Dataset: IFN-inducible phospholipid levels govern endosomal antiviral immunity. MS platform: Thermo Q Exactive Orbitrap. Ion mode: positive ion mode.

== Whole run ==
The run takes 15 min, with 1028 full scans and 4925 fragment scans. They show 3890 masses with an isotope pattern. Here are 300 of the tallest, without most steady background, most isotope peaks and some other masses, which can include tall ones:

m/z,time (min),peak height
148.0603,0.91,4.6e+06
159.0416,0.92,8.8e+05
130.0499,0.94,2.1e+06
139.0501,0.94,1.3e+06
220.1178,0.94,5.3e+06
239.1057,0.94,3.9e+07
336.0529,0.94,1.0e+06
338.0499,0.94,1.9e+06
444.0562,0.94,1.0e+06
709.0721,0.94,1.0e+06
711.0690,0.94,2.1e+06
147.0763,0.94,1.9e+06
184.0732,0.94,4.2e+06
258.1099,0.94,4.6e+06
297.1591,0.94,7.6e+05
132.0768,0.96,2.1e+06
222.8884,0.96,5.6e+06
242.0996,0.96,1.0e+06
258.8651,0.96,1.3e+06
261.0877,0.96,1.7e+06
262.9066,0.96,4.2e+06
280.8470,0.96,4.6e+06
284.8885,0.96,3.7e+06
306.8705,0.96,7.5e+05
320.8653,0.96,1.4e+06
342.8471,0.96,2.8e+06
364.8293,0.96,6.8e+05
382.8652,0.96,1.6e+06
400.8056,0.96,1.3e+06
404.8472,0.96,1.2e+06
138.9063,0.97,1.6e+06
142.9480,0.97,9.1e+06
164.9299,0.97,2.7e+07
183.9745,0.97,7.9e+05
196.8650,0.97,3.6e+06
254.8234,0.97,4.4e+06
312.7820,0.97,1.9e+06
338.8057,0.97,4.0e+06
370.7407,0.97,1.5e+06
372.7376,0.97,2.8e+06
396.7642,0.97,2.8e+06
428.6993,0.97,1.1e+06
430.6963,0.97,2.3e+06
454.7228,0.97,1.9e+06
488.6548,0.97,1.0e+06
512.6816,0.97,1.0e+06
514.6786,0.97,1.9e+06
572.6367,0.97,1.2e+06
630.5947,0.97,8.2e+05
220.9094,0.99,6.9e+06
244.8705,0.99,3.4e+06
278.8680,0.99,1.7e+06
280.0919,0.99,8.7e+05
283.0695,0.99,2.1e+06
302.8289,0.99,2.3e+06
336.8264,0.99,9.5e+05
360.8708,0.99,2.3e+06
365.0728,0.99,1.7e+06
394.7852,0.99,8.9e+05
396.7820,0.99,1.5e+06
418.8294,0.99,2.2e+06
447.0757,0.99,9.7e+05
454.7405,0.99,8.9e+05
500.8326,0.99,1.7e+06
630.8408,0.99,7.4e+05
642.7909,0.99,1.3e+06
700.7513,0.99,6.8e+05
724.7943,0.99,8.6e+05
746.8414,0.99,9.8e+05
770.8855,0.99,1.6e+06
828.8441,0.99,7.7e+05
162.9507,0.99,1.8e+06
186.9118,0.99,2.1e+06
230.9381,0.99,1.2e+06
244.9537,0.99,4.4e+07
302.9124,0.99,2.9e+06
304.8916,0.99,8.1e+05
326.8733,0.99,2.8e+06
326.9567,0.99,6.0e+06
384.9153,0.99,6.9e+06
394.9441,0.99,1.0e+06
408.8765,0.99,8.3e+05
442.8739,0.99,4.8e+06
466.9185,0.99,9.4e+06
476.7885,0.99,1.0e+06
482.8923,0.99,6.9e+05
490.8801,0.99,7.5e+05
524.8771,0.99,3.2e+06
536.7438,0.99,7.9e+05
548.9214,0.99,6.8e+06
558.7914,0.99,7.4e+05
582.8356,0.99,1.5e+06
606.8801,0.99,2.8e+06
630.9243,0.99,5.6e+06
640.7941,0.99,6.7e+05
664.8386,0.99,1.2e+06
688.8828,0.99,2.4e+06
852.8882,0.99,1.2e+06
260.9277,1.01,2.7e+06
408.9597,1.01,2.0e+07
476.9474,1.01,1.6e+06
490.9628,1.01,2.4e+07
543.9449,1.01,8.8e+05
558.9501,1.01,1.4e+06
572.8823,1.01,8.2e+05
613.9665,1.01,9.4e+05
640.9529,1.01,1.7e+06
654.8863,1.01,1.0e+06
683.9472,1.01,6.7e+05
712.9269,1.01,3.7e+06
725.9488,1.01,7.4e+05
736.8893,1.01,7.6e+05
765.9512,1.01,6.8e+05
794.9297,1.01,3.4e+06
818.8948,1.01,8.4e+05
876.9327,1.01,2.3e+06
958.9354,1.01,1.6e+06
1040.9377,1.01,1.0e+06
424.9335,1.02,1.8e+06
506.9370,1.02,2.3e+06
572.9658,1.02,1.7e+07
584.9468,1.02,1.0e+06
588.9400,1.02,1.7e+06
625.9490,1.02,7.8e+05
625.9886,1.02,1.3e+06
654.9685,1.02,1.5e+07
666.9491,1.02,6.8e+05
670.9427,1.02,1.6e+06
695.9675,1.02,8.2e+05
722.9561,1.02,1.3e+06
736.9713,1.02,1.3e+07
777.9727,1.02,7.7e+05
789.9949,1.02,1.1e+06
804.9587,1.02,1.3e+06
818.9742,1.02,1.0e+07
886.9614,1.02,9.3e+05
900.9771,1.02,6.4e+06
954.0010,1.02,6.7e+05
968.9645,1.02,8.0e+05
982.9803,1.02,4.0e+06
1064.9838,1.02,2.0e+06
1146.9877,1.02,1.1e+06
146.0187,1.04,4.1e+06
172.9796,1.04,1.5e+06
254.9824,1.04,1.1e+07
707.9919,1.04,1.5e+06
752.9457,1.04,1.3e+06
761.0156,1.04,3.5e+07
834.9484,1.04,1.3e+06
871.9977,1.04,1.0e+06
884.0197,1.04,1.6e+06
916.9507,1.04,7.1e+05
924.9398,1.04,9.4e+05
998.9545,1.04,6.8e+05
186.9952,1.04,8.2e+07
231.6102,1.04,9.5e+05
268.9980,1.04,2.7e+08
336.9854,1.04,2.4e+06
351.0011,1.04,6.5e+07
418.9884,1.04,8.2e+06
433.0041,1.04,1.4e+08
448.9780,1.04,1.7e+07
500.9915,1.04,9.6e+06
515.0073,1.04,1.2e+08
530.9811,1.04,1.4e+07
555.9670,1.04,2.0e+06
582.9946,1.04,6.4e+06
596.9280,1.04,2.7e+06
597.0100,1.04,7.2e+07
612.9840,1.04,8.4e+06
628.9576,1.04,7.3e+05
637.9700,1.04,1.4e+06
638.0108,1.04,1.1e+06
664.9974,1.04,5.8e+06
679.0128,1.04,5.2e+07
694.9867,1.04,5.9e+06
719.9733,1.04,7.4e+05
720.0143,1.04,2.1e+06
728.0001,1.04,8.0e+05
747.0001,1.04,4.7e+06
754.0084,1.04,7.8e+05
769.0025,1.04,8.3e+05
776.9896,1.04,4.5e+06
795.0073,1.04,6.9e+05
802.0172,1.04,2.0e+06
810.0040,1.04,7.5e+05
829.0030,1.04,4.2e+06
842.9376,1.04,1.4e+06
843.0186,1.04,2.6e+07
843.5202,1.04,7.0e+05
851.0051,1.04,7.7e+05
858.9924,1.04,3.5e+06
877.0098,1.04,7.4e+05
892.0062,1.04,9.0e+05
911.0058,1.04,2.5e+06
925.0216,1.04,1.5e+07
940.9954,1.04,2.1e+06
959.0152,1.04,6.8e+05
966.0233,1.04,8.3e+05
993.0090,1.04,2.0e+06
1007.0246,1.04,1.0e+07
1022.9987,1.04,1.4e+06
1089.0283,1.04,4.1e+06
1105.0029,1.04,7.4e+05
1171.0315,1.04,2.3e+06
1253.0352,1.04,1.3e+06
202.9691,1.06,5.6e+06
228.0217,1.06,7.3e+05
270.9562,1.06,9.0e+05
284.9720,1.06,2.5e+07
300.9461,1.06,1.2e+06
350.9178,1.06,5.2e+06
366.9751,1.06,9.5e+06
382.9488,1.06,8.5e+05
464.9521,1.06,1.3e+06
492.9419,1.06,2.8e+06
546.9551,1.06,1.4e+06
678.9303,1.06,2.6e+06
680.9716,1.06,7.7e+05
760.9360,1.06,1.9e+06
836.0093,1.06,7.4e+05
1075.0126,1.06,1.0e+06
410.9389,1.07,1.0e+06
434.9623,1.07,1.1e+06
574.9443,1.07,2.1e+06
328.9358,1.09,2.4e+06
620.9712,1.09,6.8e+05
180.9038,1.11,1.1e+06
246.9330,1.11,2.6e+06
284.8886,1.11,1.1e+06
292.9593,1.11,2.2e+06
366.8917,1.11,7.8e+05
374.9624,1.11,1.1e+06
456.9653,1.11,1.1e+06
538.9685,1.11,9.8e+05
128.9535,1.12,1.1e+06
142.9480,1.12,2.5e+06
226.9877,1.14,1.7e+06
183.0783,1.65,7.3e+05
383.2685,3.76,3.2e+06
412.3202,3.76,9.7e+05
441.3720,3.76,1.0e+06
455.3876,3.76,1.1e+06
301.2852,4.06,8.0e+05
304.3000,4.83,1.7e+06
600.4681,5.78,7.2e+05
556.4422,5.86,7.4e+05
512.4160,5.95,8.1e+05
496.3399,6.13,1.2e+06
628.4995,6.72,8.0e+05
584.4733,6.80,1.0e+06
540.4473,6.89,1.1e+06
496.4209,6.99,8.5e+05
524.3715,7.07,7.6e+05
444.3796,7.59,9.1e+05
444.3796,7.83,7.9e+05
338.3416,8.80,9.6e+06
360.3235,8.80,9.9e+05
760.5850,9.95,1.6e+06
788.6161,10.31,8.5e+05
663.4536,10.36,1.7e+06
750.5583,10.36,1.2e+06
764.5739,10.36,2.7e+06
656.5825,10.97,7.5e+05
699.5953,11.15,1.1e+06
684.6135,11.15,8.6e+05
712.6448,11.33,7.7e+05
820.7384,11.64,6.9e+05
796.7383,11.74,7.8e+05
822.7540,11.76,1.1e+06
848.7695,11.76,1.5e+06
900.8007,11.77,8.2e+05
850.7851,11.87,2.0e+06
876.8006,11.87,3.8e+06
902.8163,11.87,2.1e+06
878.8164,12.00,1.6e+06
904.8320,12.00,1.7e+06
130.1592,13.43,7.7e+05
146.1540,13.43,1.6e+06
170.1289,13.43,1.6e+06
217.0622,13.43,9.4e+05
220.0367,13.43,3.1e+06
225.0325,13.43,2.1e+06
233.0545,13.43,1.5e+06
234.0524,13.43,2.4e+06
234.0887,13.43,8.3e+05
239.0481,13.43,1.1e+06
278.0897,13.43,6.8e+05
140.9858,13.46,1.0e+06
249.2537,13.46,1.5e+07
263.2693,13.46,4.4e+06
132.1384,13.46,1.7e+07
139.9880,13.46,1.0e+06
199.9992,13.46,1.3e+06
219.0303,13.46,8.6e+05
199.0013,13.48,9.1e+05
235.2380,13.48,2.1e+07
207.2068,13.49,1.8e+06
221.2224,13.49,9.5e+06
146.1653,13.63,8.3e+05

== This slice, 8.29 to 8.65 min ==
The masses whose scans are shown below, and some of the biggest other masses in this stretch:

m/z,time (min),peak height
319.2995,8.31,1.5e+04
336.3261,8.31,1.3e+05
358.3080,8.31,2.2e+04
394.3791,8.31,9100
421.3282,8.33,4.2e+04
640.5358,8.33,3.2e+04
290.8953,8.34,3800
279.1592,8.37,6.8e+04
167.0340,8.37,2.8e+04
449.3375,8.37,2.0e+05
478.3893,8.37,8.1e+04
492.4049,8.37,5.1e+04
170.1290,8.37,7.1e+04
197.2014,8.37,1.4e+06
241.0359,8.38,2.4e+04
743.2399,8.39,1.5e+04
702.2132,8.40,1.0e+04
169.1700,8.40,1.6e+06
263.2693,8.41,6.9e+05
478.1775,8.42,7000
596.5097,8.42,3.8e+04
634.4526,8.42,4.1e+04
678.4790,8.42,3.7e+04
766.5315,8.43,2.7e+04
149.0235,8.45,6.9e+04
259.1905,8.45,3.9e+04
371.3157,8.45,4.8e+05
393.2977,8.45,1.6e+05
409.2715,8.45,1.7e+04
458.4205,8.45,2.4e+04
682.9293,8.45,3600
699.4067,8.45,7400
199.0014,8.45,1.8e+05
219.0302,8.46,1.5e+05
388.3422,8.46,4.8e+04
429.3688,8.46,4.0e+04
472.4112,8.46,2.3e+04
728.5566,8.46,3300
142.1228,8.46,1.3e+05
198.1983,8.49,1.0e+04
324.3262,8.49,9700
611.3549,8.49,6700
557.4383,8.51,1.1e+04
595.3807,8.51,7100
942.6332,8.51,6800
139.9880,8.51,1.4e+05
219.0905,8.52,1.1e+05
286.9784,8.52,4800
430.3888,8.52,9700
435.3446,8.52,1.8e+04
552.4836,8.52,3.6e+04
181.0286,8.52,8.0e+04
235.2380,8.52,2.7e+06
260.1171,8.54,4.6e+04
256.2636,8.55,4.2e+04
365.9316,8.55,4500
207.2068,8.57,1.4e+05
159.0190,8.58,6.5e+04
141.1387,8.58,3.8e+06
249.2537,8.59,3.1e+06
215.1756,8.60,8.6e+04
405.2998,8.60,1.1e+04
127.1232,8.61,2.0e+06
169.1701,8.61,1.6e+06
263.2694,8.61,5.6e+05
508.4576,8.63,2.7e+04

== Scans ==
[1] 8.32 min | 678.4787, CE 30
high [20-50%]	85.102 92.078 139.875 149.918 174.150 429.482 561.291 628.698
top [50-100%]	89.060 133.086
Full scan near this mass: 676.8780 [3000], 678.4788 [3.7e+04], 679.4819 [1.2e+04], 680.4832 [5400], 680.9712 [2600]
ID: Tentative composition C35H68NO11+.
Peak assignments: 85.102 = C6H13+; 89.060 = C4H9O2+; 133.086 = C6H13O3+; 174.150 = C9H20NO2+

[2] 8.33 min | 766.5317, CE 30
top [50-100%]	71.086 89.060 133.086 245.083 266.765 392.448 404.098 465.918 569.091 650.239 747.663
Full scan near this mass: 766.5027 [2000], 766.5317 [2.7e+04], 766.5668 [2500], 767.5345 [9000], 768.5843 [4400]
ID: Tentative composition C39H76NO13+. Some main peaks are unassigned, so the spectrum may be mixed.

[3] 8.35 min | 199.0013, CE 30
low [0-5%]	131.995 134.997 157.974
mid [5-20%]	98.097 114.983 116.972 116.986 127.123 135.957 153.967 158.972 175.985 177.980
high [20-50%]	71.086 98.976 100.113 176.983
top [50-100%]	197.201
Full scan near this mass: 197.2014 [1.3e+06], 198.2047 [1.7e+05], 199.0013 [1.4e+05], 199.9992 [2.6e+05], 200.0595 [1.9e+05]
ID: No annotation. The spectrum may be mixed.

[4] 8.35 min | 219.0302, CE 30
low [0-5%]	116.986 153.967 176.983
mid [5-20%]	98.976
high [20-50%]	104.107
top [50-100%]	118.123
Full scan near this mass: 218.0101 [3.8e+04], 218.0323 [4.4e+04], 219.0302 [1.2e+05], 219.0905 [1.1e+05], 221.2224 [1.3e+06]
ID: No confident match or formula. The spectrum may be mixed.

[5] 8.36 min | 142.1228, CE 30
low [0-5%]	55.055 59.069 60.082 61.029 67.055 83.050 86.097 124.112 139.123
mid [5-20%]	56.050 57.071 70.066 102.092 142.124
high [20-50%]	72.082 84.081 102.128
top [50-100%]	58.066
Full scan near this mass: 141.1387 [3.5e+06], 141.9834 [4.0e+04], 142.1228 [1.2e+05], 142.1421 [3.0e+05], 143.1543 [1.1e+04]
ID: Ion C8H16NO+, likely [M+H]+ of C8H15NO; structure open. The spectrum may be mixed.
Peak assignments: 56.050 = C3H6N+ (loss of C5H10O); 57.071 = C4H9+ (loss of C4H7NO); 58.066 = C3H8N+ (loss of C5H8O); 60.082 = C3H10N+ (loss of C5H6O); 70.066 = C4H8N+ (loss of C4H8O); 72.082 = C4H10N+ (loss of C4H6O); 84.081 = C5H10N+ (loss of C3H6O); 86.097 = C5H12N+ (loss of C3H4O); 102.092 = C5H12NO+ (loss of C3H4); 142.124 = precursor

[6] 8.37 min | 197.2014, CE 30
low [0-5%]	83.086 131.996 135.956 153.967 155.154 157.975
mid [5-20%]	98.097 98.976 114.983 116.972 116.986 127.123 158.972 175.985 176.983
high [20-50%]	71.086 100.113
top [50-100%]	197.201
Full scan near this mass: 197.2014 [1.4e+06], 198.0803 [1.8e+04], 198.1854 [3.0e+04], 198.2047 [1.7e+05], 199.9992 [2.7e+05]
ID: Tentative composition C12H25N2+. This spectrum alone may not be enough to confirm it.

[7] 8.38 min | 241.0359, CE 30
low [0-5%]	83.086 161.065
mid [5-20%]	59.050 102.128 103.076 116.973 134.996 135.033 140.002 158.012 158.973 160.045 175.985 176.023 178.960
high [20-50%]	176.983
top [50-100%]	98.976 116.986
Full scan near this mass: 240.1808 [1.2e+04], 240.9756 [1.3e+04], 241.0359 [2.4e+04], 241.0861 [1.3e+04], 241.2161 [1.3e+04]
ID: Not annotated. The spectrum may be mixed.

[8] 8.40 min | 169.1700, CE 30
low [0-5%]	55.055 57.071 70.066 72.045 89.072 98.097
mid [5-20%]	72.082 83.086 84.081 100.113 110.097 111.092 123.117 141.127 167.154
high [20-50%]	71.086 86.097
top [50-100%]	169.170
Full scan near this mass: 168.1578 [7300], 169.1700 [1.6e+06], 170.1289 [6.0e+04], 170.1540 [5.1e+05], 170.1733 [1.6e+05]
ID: Tentative composition C10H21N2+.
Peak assignments: 55.055 = C4H7+; 57.071 = C4H9+; 70.066 = C4H8N+ (loss of C6H13N); 71.086 = C5H11+ (loss of C5H10N2); 72.082 = C4H10N+ (loss of C6H11N); 83.086 = C6H11+ (loss of C4H10N2); 84.081 = C5H10N+ (loss of C5H11N); 86.097 = C5H12N+ (loss of C5H9N); 98.097 = C6H12N+ (loss of C4H9N); 100.113 = C6H14N+ (loss of C4H7N); 110.097 = C7H12N+ (loss of C3H9N); 111.092 = C6H11N2+ (loss of C4H10); 123.117 = C9H15+ (loss of CH6N2); 169.170 = precursor

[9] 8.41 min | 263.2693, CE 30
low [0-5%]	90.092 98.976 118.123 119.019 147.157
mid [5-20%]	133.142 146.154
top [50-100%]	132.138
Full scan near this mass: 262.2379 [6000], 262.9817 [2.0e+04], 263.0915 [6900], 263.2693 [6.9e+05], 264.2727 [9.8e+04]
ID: Ion C14H35N2O2+, likely [2M+H]+ of C7H17NO; structure open. Likely class: Organonitrogen compounds. Another ion of the same compound would help confirm this.
Peak assignments: 132.138 = C7H18NO+; 146.154 = C8H20NO+

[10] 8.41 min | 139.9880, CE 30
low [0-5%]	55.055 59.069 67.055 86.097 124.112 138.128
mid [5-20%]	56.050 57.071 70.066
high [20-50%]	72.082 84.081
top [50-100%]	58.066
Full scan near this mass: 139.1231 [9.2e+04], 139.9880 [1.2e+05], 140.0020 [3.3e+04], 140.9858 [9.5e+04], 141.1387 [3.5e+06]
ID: Unassigned.

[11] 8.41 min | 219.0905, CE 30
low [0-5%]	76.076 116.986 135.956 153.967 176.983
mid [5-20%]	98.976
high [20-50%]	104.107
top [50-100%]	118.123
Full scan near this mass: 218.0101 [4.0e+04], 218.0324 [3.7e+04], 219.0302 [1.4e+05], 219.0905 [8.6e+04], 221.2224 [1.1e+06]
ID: Low-mass fragments fit 118.123 C6H16NO+, 104.107 C5H14NO+. Often a marker: 104.107 (choline); isomers are possible. The spectrum may be mixed.

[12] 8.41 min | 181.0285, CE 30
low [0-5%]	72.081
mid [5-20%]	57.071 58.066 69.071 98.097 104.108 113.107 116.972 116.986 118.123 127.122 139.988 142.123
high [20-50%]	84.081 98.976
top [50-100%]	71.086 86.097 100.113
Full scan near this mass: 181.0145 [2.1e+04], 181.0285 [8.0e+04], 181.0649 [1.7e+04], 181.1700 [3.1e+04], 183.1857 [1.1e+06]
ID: Unknown. The spectrum may be mixed.

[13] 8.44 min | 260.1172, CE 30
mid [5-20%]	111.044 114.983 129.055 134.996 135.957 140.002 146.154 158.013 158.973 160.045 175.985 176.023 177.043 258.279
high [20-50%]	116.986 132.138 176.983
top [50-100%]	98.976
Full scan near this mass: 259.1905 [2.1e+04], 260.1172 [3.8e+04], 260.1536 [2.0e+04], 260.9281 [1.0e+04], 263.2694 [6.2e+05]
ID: Low-mass fragments fit 132.138 C7H18NO+, 111.044 C6H7O2+. The spectrum may be mixed.

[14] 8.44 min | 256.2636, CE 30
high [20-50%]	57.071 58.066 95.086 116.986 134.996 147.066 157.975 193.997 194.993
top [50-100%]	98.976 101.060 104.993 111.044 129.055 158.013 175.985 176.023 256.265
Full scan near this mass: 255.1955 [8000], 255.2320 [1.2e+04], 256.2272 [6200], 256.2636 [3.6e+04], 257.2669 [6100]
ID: Tentative composition C16H34NO+. Some main peaks are unassigned, so the spectrum may be mixed.

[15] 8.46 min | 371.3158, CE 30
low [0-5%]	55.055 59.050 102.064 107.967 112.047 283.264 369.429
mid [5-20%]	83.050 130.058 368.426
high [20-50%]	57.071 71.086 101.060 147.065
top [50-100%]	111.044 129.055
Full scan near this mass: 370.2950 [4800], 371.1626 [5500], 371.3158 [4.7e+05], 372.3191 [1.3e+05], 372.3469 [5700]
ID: C22H42O4, seen as [M+H]+. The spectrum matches Di(2-ethylhexyl) adipate, C(C)C(CCCC)COC(=O)CCCCC(=O)OCC(CC)CCCC (MSI level 2).
Peak assignments: 55.055 = C4H7+; 57.071 = C4H9+; 71.086 = C5H11+; 83.050 = C5H7O+; 101.060 = C5H9O2+; 111.044 = C6H7O2+; 129.055 = C6H9O3+; 147.065 = C6H11O4+

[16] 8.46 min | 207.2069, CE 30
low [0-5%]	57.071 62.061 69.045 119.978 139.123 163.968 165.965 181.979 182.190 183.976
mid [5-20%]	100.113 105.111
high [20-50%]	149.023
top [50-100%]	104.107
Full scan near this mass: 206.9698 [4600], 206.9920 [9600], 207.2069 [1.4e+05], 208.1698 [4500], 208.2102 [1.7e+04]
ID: Possibly a dimer of the ion at 104.107. Low-mass fragments fit 104.107 C5H14NO+. Often a marker: 104.107 (choline); isomers are possible.

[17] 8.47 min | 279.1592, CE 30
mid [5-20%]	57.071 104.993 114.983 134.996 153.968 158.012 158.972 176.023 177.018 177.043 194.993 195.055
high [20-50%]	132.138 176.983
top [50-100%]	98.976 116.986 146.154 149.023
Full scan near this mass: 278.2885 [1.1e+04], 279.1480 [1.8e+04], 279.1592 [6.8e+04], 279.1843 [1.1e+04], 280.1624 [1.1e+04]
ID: Composition C16H23O4+; not identified further. Some main peaks are unassigned, so the spectrum may be mixed.

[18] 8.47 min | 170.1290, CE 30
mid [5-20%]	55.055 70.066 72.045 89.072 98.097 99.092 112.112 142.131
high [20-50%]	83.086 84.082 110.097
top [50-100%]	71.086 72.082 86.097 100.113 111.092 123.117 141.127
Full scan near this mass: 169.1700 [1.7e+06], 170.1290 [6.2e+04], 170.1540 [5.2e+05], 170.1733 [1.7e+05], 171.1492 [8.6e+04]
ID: Tentative composition C8H16N3O+. The spectrum may be mixed.
Peak assignments: 55.055 = C4H7+; 70.066 = C4H8N+; 71.086 = C5H11+ (loss of C3H5N3O); 72.045 = C3H6NO+ (loss of C5H10N2); 72.082 = C4H10N+ (loss of C4H6N2O); 83.086 = C6H11+ (loss of C2H5N3O); 84.082 = C5H10N+ (loss of C3H6N2O); 86.097 = C5H12N+ (loss of C3H4N2O); 89.072 = C3H9N2O+ (loss of C5H7N); 98.097 = C6H12N+ (loss of C2H4N2O); 99.092 = C5H11N2+ (loss of C3H5NO); 100.113 = C6H14N+ (loss of C2H2N2O); 110.097 = C7H12N+ (loss of CH4N2O); 111.092 = C6H11N2+ (loss of C2H5NO); 112.112 = C7H14N+ (loss of CH2N2O)

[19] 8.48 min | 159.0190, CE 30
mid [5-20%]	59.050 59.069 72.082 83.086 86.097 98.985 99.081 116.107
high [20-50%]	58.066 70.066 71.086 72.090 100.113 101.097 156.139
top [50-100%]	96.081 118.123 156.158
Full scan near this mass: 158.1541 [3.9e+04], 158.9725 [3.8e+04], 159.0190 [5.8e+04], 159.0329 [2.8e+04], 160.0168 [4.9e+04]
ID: Unknown. The spectrum may be mixed.

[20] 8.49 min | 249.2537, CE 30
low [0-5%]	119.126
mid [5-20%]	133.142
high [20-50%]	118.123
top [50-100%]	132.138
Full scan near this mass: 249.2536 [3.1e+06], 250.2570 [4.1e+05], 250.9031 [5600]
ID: Low-mass fragments fit 132.138 C7H18NO+, 118.123 C6H16NO+.

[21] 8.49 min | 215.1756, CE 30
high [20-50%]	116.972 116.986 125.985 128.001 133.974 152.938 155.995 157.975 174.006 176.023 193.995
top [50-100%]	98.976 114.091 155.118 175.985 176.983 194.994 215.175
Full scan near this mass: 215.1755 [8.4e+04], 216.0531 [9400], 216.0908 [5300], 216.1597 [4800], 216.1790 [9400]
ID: Tentative composition C11H23N2O2+. This spectrum alone may not be enough to confirm it. Some main peaks are unassigned, so the spectrum may be mixed.

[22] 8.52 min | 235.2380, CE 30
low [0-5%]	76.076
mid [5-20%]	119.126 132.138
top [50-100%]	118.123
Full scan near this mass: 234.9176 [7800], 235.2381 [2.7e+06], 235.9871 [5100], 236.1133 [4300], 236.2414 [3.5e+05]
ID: Tentative composition C12H31N2O2+. This spectrum alone may not be enough to confirm it.
Peak assignments: 118.123 = C6H16NO+; 132.138 = C7H18NO+

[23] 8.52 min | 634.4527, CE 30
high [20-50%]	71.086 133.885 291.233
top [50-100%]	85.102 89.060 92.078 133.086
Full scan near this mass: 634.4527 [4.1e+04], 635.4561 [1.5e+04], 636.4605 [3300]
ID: Likely Nonoxynol-9, CCCCCCCCCc1ccc(OCCOCCOCCOCCOCCOCCOCCOCCOCCO)cc1 or a close isomer (C33H60O10, [M+NH4]+).
Peak assignments: 71.086 = C5H11+; 85.102 = C6H13+; 89.060 = C4H9O2+; 133.086 = C6H13O3+; 291.233 = C19H31O2+
Structure candidates for C33H60O10 [M+NH4]+, most likely first: Nonoxynol-9, CCCCCCCCCc1ccc(OCCOCCOCCOCCOCCOCCOCCOCCOCCO)cc1 0.33; none of these 0.67

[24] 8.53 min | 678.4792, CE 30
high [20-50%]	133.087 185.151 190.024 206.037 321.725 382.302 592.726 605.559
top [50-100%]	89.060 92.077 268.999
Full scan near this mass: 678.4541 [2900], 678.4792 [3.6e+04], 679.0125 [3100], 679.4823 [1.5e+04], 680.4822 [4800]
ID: Tentative composition C35H68NO11+. This scan alone may not settle the call.

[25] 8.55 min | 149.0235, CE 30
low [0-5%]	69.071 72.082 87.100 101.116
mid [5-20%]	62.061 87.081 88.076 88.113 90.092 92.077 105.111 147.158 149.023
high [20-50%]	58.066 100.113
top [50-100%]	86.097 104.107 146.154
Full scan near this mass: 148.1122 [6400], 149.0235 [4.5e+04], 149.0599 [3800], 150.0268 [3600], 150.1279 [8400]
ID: No annotation.

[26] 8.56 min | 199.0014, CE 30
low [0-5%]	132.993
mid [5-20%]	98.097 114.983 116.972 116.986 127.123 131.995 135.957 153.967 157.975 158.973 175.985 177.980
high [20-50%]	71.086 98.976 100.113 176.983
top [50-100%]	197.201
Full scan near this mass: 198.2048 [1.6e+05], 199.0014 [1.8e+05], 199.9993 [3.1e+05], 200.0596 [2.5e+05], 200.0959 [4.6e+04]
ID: Unknown. The spectrum may be mixed.

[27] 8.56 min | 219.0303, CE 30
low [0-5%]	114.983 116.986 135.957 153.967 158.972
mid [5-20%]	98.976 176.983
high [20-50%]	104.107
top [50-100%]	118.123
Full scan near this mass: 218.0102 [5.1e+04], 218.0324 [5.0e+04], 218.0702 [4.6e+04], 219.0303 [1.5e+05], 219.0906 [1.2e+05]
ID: Unassigned. The spectrum may be mixed.

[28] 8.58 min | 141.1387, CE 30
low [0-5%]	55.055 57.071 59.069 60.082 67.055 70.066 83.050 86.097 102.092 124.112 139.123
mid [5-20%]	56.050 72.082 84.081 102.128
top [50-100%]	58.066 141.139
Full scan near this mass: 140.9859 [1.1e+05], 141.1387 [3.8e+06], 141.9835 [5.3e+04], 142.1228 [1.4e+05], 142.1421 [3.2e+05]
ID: Ion C8H17N2+, likely [M+H]+ of C8H16N2; structure open.
Peak assignments: 56.050 = C3H6N+ (loss of C5H11N); 57.071 = C4H9+ (loss of C4H8N2); 58.066 = C3H8N+ (loss of C5H9N); 70.066 = C4H8N+ (loss of C4H9N); 72.082 = C4H10N+ (loss of C4H7N); 84.081 = C5H10N+ (loss of C3H7N); 86.097 = C5H12N+ (loss of C3H5N); 102.128 = C6H16N+ (loss of C2HN); 141.139 = precursor

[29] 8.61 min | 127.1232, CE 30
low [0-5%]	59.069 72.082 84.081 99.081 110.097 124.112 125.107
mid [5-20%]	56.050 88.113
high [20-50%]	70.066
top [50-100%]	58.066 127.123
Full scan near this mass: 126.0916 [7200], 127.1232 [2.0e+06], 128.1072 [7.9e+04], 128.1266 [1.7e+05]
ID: Ion C7H15N2+, likely [M+H]+ of C7H14N2; structure open.
Peak assignments: 56.050 = C3H6N+ (loss of C4H9N); 58.066 = C3H8N+ (loss of C4H7N); 70.066 = C4H8N+ (loss of C3H7N); 72.082 = C4H10N+ (loss of C3H5N); 88.113 = C5H14N+ (loss of C2HN); 127.123 = precursor

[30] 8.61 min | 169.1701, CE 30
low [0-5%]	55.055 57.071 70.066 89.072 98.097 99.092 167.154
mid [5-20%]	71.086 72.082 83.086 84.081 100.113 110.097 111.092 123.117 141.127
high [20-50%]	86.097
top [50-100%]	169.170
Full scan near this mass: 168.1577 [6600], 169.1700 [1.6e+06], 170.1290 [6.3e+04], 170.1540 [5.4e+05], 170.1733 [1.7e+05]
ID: Tentative composition C10H21N2+.
Peak assignments: 55.055 = C4H7+; 57.071 = C4H9+; 70.066 = C4H8N+ (loss of C6H13N); 71.086 = C5H11+ (loss of C5H10N2); 72.082 = C4H10N+ (loss of C6H11N); 83.086 = C6H11+ (loss of C4H10N2); 84.081 = C5H10N+ (loss of C5H11N); 86.097 = C5H12N+ (loss of C5H9N); 98.097 = C6H12N+ (loss of C4H9N); 99.092 = C5H11N2+ (loss of C5H10); 100.113 = C6H14N+ (loss of C4H7N); 110.097 = C7H12N+ (loss of C3H9N); 111.092 = C6H11N2+ (loss of C4H10); 123.117 = C9H15+ (loss of CH6N2); 169.170 = precursor

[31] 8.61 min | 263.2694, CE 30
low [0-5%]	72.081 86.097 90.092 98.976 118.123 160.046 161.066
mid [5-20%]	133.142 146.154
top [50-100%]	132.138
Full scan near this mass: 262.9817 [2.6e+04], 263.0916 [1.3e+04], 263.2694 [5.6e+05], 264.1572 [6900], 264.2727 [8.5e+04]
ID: Ion C14H35N2O2+, likely [2M+H]+ of C7H17NO; structure open. Likely class: Organonitrogen compounds. Another ion of the same compound would help confirm this.
Peak assignments: 132.138 = C7H18NO+; 146.154 = C8H20NO+

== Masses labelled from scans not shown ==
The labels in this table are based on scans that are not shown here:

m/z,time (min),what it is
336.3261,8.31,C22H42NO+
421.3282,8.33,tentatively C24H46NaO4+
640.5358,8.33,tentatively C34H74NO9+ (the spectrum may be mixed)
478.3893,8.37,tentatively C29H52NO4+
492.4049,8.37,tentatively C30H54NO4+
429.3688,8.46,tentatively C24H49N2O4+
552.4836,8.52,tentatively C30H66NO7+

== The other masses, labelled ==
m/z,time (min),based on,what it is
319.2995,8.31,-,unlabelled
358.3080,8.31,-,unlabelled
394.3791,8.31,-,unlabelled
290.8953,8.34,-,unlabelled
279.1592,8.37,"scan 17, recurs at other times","probably C16H23O4+ (the spectrum may be mixed) (perhaps background, or a peak's tail)"
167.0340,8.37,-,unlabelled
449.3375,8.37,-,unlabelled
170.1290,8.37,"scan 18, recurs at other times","tentatively C8H16N3O+ (the spectrum may be mixed) (perhaps background, or a peak's tail)"
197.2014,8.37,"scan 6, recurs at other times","tentatively C12H25N2+ (perhaps background, or a peak's tail)"
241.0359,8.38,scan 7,unlabelled
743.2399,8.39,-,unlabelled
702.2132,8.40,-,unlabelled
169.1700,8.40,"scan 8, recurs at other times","tentatively C10H21N2+ (perhaps background, or a peak's tail)"
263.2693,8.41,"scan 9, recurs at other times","probably C7H17NO [2M+H]+ (perhaps background, or a peak's tail)"
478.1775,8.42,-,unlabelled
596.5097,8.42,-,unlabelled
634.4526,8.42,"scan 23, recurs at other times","likely Nonoxynol-9 or an isomer, C33H60O10 [M+NH4]+, usually a lab contaminant (perhaps background, or a peak's tail)"
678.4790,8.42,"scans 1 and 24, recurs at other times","tentatively C35H68NO11+ (perhaps background, or a peak's tail)"
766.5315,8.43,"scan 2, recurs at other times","tentatively C39H76NO13+ (the spectrum may be mixed) (perhaps background, or a peak's tail)"
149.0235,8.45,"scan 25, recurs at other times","unlabelled (perhaps background, or a peak's tail)"
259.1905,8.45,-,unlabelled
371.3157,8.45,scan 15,"putatively Di(2-ethylhexyl) adipate, C22H42O4 [M+H]+, usually a lab contaminant"
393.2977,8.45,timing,"probably [M+Na]+ of the molecule that gives 371.3157 (putatively Di(2-ethylhexyl) adipate), usually a lab contaminant"
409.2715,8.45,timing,"probably [M+K]+ of the molecule that gives 371.3157 (putatively Di(2-ethylhexyl) adipate), usually a lab contaminant"
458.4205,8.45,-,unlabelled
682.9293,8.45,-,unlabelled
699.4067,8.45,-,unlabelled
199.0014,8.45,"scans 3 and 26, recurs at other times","unlabelled (perhaps background, or a peak's tail)"
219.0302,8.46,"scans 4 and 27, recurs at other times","unlabelled (perhaps background, or a peak's tail)"
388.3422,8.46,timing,"probably [M+NH4]+ of the molecule that gives 371.3157 (putatively Di(2-ethylhexyl) adipate), usually a lab contaminant"
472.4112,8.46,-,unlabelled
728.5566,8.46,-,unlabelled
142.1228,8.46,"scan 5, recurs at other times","probably C8H15NO [M+H]+ (the spectrum may be mixed) (perhaps background, or a peak's tail)"
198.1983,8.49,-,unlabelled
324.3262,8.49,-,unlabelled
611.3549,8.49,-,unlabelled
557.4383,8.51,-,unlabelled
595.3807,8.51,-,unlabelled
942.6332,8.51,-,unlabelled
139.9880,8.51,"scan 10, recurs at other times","unlabelled (perhaps background, or a peak's tail)"
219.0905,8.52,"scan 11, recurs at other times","unlabelled (perhaps background, or a peak's tail)"
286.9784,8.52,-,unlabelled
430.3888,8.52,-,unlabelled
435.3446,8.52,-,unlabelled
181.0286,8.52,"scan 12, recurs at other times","unlabelled (perhaps background, or a peak's tail)"
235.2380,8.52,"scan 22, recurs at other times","tentatively C12H31N2O2+ (perhaps background, or a peak's tail)"
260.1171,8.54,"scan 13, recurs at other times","unlabelled (perhaps background, or a peak's tail)"
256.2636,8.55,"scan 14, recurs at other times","tentatively C16H34NO+ (the spectrum may be mixed) (perhaps background, or a peak's tail)"
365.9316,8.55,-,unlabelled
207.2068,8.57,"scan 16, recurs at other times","unlabelled (perhaps background, or a peak's tail)"
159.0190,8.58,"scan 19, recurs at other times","unlabelled (perhaps background, or a peak's tail)"
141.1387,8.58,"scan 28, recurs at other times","probably C8H16N2 [M+H]+ (perhaps background, or a peak's tail)"
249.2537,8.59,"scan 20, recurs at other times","unlabelled (perhaps background, or a peak's tail)"
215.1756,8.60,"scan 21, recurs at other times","tentatively C11H23N2O2+ (the spectrum may be mixed) (perhaps background, or a peak's tail)"
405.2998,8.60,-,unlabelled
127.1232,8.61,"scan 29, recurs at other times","probably C7H14N2 [M+H]+ (perhaps background, or a peak's tail)"
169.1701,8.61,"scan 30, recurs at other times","tentatively C10H21N2+ (perhaps background, or a peak's tail)"
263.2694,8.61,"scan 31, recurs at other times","probably C7H17NO [2M+H]+ (perhaps background, or a peak's tail)"
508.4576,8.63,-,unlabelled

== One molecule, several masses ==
- At 8.45 min, 4 masses probably come from one molecule, putatively Di(2-ethylhexyl) adipate (C22H42O4), usually a lab contaminant: 371.3157 [M+H]+, 393.2977 [M+Na]+, 388.3422 [M+NH4]+ and 409.2715 [M+K]+.